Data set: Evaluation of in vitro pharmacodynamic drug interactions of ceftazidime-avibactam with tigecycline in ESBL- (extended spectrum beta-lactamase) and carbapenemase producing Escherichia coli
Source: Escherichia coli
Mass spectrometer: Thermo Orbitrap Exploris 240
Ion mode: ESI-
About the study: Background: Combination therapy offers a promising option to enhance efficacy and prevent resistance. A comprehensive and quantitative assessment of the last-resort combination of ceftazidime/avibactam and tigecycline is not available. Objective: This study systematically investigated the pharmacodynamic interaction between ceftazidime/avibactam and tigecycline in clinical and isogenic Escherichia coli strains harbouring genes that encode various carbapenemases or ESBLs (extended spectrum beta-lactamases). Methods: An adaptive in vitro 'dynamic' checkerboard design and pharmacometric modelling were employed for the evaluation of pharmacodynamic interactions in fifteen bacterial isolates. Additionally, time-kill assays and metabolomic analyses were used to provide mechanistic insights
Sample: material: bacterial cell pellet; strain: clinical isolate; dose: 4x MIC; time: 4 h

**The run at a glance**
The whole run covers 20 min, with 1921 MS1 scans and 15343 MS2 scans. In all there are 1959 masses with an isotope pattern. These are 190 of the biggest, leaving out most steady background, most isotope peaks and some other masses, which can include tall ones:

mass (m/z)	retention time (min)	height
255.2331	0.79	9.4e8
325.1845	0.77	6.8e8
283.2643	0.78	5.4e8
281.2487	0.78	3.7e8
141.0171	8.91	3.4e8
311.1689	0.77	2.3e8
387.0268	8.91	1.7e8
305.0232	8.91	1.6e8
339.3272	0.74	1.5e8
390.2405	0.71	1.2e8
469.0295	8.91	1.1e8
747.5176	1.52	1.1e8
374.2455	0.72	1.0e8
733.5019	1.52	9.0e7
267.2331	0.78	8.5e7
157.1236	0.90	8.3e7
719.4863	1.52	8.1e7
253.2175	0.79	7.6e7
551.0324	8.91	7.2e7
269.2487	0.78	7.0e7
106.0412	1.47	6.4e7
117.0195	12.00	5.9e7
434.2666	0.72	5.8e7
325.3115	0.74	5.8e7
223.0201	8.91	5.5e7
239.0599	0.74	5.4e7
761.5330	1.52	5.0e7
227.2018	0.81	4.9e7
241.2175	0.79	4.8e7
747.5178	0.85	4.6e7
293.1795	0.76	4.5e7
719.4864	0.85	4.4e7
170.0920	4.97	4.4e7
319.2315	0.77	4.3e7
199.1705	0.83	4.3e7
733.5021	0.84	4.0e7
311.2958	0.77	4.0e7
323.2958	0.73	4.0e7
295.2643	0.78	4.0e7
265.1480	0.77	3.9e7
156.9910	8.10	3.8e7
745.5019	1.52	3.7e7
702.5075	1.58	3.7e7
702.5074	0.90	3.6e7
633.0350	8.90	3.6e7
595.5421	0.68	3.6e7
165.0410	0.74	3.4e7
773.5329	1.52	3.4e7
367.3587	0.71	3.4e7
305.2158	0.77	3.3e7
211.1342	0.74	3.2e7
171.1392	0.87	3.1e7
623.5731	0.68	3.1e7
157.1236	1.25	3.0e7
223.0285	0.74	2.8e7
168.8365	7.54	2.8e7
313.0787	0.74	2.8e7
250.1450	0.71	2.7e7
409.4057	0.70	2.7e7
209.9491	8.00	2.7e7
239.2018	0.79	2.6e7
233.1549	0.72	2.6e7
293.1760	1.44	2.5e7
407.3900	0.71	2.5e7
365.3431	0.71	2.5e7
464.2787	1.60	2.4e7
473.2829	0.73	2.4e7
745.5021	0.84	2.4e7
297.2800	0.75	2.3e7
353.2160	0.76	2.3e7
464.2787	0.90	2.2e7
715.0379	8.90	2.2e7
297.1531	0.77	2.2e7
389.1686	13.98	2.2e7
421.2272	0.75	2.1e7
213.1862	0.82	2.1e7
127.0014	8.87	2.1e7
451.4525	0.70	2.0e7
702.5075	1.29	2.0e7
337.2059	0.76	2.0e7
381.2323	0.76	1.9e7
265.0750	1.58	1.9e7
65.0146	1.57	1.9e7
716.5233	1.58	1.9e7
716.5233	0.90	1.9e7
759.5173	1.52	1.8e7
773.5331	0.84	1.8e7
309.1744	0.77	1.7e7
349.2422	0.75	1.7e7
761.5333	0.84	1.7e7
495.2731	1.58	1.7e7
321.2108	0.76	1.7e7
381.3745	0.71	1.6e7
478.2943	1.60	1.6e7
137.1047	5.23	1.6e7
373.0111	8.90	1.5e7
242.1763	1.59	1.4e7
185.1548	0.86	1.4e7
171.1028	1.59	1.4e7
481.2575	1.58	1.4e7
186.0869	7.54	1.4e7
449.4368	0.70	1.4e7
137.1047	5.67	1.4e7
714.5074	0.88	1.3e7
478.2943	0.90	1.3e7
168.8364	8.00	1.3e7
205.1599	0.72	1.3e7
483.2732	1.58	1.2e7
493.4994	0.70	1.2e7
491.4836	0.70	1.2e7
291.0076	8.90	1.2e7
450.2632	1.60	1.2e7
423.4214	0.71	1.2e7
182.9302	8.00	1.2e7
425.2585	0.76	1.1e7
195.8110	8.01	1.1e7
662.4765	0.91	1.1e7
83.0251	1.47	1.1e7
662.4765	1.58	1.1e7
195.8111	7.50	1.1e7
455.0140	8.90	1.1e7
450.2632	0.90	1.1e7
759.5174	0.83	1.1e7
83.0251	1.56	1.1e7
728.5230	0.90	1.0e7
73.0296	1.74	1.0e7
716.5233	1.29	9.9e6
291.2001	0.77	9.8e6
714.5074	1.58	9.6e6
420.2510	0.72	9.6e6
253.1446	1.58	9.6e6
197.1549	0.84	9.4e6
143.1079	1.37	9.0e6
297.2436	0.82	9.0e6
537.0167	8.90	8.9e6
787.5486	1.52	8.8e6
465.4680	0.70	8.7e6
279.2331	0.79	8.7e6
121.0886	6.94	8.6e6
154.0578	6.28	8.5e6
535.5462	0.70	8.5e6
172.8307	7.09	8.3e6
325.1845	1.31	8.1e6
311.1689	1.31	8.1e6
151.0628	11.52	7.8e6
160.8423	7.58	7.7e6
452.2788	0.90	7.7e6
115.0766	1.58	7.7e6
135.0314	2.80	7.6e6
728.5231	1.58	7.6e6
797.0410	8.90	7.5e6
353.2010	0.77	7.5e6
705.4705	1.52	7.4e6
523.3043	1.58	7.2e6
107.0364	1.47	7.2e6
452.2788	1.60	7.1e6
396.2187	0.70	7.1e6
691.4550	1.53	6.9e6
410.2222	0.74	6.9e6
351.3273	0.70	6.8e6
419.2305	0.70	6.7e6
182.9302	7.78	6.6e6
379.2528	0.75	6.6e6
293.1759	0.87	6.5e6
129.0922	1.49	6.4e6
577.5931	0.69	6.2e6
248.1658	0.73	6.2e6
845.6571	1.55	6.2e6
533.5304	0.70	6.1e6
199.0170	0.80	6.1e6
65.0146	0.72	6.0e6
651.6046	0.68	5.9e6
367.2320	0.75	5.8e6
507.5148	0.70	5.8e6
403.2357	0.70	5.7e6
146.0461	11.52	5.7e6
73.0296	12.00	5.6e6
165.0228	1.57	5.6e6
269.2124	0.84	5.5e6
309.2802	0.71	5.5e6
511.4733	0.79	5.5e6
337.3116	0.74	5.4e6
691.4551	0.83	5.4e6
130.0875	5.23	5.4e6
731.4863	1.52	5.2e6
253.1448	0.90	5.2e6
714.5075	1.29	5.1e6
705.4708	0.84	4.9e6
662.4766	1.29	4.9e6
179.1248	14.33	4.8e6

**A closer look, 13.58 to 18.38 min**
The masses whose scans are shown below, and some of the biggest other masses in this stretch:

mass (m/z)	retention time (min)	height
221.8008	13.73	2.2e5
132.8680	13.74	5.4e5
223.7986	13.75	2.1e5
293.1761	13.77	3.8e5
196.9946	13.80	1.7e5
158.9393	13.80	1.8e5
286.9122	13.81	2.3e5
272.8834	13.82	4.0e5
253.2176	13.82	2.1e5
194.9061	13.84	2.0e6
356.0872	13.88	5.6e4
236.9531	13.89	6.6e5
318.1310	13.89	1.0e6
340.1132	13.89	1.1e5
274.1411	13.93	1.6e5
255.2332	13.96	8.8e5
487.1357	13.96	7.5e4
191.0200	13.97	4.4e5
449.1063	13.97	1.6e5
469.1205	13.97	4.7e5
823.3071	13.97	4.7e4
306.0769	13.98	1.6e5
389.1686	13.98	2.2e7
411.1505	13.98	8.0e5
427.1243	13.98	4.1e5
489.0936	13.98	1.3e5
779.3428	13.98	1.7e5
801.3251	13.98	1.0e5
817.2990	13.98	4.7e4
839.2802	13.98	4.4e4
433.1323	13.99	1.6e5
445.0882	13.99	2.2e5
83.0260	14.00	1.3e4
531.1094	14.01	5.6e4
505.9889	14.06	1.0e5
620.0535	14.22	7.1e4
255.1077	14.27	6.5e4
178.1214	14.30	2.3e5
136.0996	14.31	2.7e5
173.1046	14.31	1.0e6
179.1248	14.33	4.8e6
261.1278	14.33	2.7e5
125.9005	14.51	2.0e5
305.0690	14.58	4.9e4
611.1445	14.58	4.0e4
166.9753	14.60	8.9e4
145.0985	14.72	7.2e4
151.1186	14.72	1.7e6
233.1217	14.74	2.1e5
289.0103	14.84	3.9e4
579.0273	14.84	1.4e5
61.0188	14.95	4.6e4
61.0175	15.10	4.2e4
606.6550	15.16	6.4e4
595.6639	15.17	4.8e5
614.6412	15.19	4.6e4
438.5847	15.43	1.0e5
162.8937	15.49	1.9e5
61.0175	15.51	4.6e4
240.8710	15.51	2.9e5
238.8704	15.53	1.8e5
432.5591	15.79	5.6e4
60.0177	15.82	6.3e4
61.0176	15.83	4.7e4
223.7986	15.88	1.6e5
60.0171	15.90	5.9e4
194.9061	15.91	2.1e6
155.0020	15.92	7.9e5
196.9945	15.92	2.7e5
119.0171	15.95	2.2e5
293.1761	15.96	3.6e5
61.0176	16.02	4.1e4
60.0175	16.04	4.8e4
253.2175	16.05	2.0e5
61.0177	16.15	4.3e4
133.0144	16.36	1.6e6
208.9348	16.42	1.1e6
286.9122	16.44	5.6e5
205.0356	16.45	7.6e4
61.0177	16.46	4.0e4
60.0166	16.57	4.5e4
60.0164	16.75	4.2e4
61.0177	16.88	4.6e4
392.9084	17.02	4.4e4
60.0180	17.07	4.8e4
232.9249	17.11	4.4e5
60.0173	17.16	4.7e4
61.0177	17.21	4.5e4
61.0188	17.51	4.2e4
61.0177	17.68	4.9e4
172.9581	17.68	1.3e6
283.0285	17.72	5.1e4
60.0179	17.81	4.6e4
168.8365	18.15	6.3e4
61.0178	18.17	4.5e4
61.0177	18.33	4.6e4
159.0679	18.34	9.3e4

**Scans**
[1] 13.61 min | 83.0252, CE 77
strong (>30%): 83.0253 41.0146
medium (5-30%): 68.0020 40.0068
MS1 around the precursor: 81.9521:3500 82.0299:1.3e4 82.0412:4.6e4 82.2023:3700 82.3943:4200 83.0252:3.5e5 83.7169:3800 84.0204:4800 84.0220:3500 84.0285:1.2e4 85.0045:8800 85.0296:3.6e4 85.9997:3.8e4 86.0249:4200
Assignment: Ion C3H3N2O-, likely [M-H]- of C3H4N2O; structure open. Estimated probability 0.99.
Candidates for C3H4N2O [M-H]-, with the chance of each:
  N-cyanoacetamide, CC(=O)NC#N (43%)
  none of these (57%)
Peaks:
  68.0020 = C2N2O-•
  83.0253 = C3H3N2O- precursor

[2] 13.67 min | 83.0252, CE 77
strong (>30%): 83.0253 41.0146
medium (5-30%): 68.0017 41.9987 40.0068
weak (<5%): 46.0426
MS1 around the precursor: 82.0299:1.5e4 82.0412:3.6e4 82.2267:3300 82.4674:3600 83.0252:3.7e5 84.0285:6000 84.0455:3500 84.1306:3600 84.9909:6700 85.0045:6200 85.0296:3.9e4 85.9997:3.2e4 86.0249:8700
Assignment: Ion C3H3N2O-, likely [M-H]- of C3H4N2O; structure open. Estimated probability 0.97.
Candidates for C3H4N2O [M-H]-, with the chance of each:
  N-cyanoacetamide, CC(=O)NC#N (43%)
  none of these (57%)
Peaks:
  41.9987 = CNO-
  68.0017 = C2N2O-•
  83.0253 = C3H3N2O- precursor

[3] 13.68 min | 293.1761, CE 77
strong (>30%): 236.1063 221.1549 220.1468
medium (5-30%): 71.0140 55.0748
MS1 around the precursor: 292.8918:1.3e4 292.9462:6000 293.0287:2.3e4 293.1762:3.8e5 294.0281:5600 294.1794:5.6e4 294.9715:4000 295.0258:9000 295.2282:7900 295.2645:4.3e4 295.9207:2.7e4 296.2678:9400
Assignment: The ion is C17H25O4-. Estimated probability 1.00.
Peaks:
  71.0140 = C3H3O2-
  220.1468 = C14H20O2-•
  221.1549 = C14H21O2-
  236.1063 = C13H16O4-•

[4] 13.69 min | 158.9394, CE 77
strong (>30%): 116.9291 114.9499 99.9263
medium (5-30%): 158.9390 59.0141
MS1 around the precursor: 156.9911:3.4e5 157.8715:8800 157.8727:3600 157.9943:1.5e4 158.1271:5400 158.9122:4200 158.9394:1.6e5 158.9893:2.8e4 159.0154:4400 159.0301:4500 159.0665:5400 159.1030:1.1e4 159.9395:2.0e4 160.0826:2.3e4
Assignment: Reads as inorganic or metal-containing ion. Estimated probability 0.80.

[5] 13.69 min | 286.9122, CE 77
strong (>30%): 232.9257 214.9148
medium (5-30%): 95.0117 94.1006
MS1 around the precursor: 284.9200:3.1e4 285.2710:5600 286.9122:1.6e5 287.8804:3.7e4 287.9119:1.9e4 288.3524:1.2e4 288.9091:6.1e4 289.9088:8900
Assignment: Reads as inorganic or metal-containing ion. Estimated probability 0.65.

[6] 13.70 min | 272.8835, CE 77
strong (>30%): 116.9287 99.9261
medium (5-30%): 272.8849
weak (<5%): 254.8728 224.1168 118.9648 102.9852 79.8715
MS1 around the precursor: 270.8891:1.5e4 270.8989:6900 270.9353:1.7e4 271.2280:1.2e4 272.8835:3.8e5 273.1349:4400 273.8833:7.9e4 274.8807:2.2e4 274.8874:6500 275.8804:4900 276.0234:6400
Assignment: Reads as inorganic or metal-containing ion. A better scan would help confirm this. Estimated probability 0.78.

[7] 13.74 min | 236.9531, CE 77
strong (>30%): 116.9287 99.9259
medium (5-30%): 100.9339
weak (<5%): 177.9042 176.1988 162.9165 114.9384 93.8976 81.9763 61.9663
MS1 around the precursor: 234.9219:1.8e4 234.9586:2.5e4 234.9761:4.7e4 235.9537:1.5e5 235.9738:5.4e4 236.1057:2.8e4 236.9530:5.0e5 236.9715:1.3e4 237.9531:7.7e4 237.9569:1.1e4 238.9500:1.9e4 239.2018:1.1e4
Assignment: Reads as inorganic or metal-containing ion. A better scan would help confirm this. Estimated probability 0.78.

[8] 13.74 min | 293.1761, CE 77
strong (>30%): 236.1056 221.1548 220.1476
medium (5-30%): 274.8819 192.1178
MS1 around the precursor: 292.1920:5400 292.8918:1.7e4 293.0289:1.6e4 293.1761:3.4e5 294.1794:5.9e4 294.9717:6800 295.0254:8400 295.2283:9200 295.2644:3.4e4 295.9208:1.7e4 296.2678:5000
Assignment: Ranked ion formulas (unconfirmed): C17H25O4- 0.87. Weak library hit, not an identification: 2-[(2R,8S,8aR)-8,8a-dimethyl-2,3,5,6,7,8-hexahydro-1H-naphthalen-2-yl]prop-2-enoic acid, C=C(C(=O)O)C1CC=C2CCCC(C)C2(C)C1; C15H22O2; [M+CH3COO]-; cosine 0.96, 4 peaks.

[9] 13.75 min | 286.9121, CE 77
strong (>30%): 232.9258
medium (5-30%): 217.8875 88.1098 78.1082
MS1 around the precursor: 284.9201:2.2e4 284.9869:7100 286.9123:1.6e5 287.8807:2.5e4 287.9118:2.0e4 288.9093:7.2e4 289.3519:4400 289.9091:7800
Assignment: Reads as inorganic or metal-containing ion. Estimated probability 0.65.

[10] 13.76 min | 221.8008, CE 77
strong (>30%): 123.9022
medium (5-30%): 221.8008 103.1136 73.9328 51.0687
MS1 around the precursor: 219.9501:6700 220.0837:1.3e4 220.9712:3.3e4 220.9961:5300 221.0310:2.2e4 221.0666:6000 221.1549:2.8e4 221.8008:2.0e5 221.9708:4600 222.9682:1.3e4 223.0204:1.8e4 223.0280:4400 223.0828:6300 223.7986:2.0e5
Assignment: Reads as inorganic or metal-containing ion. Estimated probability 0.65.

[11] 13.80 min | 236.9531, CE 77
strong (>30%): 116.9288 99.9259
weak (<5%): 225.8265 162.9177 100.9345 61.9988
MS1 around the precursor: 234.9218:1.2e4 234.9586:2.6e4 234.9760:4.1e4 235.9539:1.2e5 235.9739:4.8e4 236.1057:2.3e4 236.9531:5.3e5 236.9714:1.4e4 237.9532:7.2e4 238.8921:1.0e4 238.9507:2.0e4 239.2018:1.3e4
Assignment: Reads as inorganic or metal-containing ion. A better scan would help confirm this. Estimated probability 0.78.

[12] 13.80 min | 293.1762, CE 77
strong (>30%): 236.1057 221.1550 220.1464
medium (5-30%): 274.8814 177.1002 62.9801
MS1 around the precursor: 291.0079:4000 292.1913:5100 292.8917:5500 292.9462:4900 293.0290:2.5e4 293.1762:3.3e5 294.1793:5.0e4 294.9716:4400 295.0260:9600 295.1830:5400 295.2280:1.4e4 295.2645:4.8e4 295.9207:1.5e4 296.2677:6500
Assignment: Ranked ion formulas (unconfirmed): C17H25O4- 0.88. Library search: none.

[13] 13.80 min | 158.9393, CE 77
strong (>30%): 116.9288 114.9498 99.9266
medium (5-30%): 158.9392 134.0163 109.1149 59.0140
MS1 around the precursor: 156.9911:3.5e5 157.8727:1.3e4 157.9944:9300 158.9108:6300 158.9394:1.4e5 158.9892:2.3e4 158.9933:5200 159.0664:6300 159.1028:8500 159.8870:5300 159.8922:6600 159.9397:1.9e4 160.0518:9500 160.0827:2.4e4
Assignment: Reads as inorganic or metal-containing ion. Estimated probability 0.80.

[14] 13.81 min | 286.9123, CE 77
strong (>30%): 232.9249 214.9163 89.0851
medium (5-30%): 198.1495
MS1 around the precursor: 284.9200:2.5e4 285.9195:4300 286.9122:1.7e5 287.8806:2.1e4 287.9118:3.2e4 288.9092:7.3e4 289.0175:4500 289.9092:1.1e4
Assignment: Reads as inorganic or metal-containing ion. A better scan would help confirm this. Estimated probability 0.78.

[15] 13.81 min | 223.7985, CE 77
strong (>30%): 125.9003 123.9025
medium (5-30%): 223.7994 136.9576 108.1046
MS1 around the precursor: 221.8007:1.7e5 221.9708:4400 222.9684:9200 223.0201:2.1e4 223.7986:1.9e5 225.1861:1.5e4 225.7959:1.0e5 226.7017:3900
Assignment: Reads as inorganic or metal-containing ion. Estimated probability 0.65.

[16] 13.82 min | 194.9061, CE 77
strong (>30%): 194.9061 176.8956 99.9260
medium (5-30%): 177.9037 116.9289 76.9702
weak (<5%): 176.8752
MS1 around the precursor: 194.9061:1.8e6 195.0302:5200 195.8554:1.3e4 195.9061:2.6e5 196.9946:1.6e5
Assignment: Reads as inorganic or metal-containing ion. Estimated probability 0.80.

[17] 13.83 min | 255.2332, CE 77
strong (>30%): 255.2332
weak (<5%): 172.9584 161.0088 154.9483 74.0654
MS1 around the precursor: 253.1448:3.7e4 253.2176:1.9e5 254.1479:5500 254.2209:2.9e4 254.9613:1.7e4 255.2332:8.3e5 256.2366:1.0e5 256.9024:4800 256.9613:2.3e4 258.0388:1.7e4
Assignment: The ion is C16H31O2-. Possibly formed in the source.

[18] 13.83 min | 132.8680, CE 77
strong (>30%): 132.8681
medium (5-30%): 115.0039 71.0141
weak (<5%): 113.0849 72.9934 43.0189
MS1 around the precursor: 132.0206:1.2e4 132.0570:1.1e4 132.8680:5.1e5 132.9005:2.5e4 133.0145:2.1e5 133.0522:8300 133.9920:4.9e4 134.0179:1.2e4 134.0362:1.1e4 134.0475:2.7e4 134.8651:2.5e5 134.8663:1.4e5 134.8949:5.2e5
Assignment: No formula scored well. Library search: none.

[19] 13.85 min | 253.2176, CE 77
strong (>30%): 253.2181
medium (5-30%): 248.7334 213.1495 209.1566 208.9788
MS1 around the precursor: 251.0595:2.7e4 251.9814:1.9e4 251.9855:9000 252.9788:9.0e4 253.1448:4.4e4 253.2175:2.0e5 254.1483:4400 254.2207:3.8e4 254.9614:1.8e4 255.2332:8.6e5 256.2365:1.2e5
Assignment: The ion is C16H29O2-. Possibly formed in the source.

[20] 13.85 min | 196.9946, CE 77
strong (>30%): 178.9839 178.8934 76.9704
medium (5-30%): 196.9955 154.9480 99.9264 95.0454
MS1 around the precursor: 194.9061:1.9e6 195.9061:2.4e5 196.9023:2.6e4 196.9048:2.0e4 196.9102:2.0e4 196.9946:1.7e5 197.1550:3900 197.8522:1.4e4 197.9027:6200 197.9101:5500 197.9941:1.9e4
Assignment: Reads as inorganic or metal-containing ion. Estimated probability 0.80.

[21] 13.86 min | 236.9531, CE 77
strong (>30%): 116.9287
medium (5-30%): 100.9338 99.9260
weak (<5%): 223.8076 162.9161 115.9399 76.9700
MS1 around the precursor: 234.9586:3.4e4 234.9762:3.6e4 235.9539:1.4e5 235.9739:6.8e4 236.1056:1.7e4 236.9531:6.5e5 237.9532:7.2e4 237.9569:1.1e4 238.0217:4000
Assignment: Reads as inorganic or metal-containing ion. A better scan would help confirm this. Estimated probability 0.78.

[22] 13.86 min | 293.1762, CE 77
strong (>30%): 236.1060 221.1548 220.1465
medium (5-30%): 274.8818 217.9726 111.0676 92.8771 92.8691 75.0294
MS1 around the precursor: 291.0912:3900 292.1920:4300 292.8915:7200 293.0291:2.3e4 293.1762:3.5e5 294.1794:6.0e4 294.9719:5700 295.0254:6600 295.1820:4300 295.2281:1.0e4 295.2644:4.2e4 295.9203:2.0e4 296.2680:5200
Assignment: Ranked ion formulas (unconfirmed): C17H25O4- 0.85. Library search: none.

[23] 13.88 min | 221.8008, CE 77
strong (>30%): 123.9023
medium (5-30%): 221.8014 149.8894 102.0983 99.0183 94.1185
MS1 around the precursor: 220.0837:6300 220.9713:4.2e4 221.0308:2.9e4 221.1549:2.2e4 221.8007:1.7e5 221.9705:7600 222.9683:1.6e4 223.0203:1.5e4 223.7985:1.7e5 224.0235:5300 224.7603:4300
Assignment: Reads as inorganic or metal-containing ion. Estimated probability 0.65.

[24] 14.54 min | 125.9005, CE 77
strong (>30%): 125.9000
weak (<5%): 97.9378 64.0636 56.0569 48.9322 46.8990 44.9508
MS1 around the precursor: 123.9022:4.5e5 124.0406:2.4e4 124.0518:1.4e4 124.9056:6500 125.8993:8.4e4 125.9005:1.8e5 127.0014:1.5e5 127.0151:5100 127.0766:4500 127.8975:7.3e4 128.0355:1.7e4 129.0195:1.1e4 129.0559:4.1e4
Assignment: Reads as inorganic or metal-containing ion. Estimated probability 0.65.

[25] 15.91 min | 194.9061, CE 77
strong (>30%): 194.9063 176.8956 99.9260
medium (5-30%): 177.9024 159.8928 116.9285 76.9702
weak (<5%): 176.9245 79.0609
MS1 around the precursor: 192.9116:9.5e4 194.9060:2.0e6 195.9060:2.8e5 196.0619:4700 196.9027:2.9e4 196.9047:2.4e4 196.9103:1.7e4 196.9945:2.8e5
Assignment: Reads as inorganic or metal-containing ion. Estimated probability 0.80.

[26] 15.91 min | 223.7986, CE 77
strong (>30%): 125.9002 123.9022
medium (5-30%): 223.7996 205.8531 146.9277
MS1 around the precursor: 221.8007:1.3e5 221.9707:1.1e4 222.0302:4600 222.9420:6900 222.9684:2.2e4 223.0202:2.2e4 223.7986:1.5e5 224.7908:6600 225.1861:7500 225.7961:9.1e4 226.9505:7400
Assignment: Reads as inorganic or metal-containing ion. Estimated probability 0.80.

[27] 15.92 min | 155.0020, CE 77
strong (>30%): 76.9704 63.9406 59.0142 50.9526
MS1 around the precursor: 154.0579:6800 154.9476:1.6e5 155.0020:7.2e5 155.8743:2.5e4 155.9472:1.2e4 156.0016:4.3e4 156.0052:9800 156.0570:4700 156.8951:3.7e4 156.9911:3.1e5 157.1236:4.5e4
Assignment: Ion formula probably C3H7O5S-. Estimated probability 0.89.
Candidates for C3H8O5S [M-H]-, with the chance of each:
  methyl 2,2-dihydroxyethanesulfonate, COS(=O)(=O)CC(O)O (10%)
  LLQ, O=S(=O)(O)CC(O)CO (3%)
  none of these (87%)
Peaks:
  59.0142 = C2H3O2-
  76.9704 = CHO2S-

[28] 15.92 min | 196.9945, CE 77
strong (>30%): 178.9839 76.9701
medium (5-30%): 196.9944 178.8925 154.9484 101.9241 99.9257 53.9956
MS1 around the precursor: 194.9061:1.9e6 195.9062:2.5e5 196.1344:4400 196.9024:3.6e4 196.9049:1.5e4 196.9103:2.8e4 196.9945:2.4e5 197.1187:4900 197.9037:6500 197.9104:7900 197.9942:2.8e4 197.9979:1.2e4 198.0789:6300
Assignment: Reads as inorganic or metal-containing ion. Estimated probability 0.80.

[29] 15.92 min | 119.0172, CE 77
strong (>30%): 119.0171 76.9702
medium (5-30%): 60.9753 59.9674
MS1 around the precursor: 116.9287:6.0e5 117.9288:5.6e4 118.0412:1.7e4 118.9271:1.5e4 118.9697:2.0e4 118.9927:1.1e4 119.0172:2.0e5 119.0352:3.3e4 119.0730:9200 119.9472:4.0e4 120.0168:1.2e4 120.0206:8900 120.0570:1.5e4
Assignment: Ion formula probably C4H7O2S-. Estimated probability 0.51. Class: Sulfonyls.
Peaks:
  60.9753 = CHOS-
  76.9702 = CHO2S-
  119.0171 = C4H7O2S- precursor

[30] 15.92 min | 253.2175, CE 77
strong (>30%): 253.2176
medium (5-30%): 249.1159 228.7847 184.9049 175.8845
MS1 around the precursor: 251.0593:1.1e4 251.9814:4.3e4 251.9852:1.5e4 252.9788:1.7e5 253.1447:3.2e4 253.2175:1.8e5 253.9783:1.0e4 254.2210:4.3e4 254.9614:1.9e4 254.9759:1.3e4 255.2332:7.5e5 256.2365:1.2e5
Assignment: The ion is C16H29O2-. Possibly formed in the source. The spectrum may be mixed.

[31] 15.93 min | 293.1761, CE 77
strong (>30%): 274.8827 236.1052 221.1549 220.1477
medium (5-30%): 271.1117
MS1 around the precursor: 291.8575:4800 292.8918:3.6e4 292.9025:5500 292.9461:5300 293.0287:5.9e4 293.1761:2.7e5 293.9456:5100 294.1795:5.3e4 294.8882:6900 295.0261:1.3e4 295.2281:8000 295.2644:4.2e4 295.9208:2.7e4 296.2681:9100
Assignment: Ranked ion formulas (unconfirmed): C17H25O4- 0.88. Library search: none.

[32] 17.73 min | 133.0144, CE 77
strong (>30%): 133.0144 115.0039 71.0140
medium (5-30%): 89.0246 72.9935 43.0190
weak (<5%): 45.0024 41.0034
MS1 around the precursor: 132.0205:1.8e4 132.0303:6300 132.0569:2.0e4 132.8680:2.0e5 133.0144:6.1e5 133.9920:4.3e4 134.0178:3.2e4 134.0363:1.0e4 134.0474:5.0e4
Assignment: Level 2: Malic acid | C4H6O5 | [M-H]- | C(O)(CC(=O)O)C(=O)O. Belongs to Organic acids and derivatives / Hydroxy acids and derivatives.
Peaks:
  41.0034 = C2HO-
  43.0190 = C2H3O-
  71.0140 = C3H3O2-
  72.9935 = C2HO3-
  89.0246 = C3H5O3-
  115.0039 = C4H3O4-
  133.0144 = C4H5O5- precursor

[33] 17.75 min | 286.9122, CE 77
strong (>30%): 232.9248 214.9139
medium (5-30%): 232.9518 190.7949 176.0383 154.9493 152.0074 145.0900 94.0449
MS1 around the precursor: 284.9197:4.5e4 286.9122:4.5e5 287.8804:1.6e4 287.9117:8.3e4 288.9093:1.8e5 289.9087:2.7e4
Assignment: Reads as inorganic or metal-containing ion. A better scan would help confirm this. Estimated probability 0.78.

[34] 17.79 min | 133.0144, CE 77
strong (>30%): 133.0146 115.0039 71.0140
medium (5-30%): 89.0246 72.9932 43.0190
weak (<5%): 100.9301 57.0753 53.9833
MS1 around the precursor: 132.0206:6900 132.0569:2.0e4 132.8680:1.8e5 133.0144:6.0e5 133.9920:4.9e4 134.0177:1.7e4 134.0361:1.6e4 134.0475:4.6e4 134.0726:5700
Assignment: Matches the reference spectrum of Malic acid. Formula C4H6O5, ion [M-H]-, structure O=C(O)CC(O)C(=O)O. Compound class: Organic acids and derivatives / Hydroxy acids and derivatives.
Peaks:
  43.0190 = C2H3O-
  71.0140 = C3H3O2-
  72.9932 = C2HO3-
  89.0246 = C3H5O3-
  115.0039 = C4H3O4-
  133.0146 = C4H5O5- precursor

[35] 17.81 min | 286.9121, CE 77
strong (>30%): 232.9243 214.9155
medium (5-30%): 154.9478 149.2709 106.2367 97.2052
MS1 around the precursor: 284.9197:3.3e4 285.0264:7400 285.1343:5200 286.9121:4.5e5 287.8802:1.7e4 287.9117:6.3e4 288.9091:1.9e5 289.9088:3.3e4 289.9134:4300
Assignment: Reads as inorganic or metal-containing ion. A better scan would help confirm this. Estimated probability 0.78.

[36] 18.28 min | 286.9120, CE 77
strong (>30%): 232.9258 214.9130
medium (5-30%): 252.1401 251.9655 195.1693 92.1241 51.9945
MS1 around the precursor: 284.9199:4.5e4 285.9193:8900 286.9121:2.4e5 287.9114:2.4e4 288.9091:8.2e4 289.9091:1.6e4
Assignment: Reads as inorganic or metal-containing ion. A better scan would help confirm this. Estimated probability 0.78.

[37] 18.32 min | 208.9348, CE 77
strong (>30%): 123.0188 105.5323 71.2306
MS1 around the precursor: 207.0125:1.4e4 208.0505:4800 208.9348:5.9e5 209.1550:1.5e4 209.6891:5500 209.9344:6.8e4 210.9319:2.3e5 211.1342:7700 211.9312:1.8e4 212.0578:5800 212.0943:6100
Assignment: Ion formula probably C2H6ClO5S2-. This ion alone may not settle the call. Much of the strong signal is not assigned to this ion.

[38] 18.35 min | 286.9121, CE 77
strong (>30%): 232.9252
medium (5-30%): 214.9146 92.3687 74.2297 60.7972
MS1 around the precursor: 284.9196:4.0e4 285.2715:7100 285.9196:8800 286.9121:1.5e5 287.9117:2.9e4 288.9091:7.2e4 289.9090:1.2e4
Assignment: Reads as inorganic or metal-containing ion. A better scan would help confirm this. Estimated probability 0.78.

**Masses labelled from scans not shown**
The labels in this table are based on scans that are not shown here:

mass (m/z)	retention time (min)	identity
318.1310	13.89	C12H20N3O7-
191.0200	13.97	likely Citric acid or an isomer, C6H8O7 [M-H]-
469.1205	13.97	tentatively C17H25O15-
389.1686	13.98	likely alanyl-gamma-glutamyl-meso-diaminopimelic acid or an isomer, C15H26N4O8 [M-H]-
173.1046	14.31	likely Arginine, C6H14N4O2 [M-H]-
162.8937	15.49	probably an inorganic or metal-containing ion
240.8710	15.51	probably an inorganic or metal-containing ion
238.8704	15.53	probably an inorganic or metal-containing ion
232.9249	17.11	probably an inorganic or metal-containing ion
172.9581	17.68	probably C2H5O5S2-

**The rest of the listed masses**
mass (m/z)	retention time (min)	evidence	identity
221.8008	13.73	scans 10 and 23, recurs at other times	probably an inorganic or metal-containing ion (perhaps background, or a peak's tail)
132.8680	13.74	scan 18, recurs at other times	unlabelled (perhaps background, or a peak's tail)
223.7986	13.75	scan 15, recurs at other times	probably an inorganic or metal-containing ion (perhaps background, or a peak's tail)
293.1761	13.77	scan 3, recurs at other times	C17H25O4- (perhaps background, or a peak's tail)
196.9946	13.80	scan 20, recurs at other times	probably an inorganic or metal-containing ion (perhaps background, or a peak's tail)
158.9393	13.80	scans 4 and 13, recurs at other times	probably an inorganic or metal-containing ion (perhaps background, or a peak's tail)
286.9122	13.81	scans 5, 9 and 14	probably an inorganic or metal-containing ion
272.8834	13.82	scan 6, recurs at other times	probably an inorganic or metal-containing ion (perhaps background, or a peak's tail)
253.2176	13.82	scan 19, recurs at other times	probably C16H29O2- (perhaps background, or a peak's tail)
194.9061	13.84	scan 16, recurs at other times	probably an inorganic or metal-containing ion (perhaps background, or a peak's tail)
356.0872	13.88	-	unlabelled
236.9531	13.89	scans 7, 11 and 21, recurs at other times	probably an inorganic or metal-containing ion (perhaps background, or a peak's tail)
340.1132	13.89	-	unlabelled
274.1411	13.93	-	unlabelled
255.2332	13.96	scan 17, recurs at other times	probably C16H31O2- (perhaps background, or a peak's tail)
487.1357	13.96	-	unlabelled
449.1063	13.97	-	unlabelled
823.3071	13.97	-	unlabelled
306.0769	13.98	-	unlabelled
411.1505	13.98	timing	probably [M+Na-2H]- of the molecule that gives 389.1686 (C15H26N4O8)
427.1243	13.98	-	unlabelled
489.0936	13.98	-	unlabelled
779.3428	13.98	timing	probably [2M-H]- of the molecule that gives 389.1686 (C15H26N4O8)
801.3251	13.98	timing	probably [2M+Na-2H]- of the molecule that gives 389.1686 (C15H26N4O8)
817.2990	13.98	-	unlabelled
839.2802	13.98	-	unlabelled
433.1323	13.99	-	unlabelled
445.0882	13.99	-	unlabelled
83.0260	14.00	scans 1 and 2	probably C3H4N2O [M-H]-
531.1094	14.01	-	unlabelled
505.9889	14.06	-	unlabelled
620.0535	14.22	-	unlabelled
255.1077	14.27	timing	probably [M-H+CH3COONa]- of the molecule that gives 173.1046 (likely Arginine)
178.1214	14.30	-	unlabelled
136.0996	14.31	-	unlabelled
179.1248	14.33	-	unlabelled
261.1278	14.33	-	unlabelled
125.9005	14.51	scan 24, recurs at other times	probably an inorganic or metal-containing ion (perhaps background, or a peak's tail)
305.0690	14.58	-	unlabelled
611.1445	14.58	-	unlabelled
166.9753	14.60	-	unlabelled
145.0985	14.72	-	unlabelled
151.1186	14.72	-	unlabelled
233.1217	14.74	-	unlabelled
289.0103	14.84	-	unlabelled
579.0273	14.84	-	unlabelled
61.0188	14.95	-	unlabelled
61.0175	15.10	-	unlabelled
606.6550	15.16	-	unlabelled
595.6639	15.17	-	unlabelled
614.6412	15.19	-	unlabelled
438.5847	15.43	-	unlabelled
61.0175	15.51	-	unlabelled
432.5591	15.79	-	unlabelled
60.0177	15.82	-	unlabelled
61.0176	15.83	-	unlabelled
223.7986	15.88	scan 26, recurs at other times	probably an inorganic or metal-containing ion (perhaps background, or a peak's tail)
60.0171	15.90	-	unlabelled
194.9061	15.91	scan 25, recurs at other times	probably an inorganic or metal-containing ion (perhaps background, or a peak's tail)
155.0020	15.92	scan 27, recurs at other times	tentatively C3H7O5S- (perhaps background, or a peak's tail)
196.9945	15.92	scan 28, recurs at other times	probably an inorganic or metal-containing ion (perhaps background, or a peak's tail)
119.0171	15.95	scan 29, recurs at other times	tentatively C4H7O2S- (perhaps background, or a peak's tail)
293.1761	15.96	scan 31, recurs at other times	unlabelled (perhaps background, or a peak's tail)
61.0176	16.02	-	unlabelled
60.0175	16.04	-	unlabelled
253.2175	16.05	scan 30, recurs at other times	probably C16H29O2- (the spectrum may be mixed) (perhaps background, or a peak's tail)
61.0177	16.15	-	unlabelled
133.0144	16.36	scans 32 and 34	putatively Malic acid, C4H6O5 [M-H]-
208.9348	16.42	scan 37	tentatively C2H6ClO5S2- (the spectrum may be mixed)
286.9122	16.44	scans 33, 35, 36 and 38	probably an inorganic or metal-containing ion
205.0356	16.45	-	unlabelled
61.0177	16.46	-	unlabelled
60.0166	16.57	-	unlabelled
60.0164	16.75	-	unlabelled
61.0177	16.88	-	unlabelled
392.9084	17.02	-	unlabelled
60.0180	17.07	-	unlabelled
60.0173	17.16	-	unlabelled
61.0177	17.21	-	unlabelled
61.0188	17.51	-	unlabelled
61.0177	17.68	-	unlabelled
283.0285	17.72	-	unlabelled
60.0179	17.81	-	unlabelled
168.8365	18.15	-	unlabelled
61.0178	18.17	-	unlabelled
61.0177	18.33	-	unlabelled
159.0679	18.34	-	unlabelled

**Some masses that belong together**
- At 13.98 min, 4 masses probably come from one molecule, likely alanyl-gamma-glutamyl-meso-diaminopimelic acid or an isomer (C15H26N4O8): 389.1686 [M-H]-, 411.1505 [M+Na-2H]-, 779.3428 [2M-H]- and 801.3251 [2M+Na-2H]-.
- At 14.31 min, 2 masses probably come from one molecule, likely Arginine (C6H14N4O2): 173.1046 [M-H]- and 255.1077 [M-H+CH3COONa]-.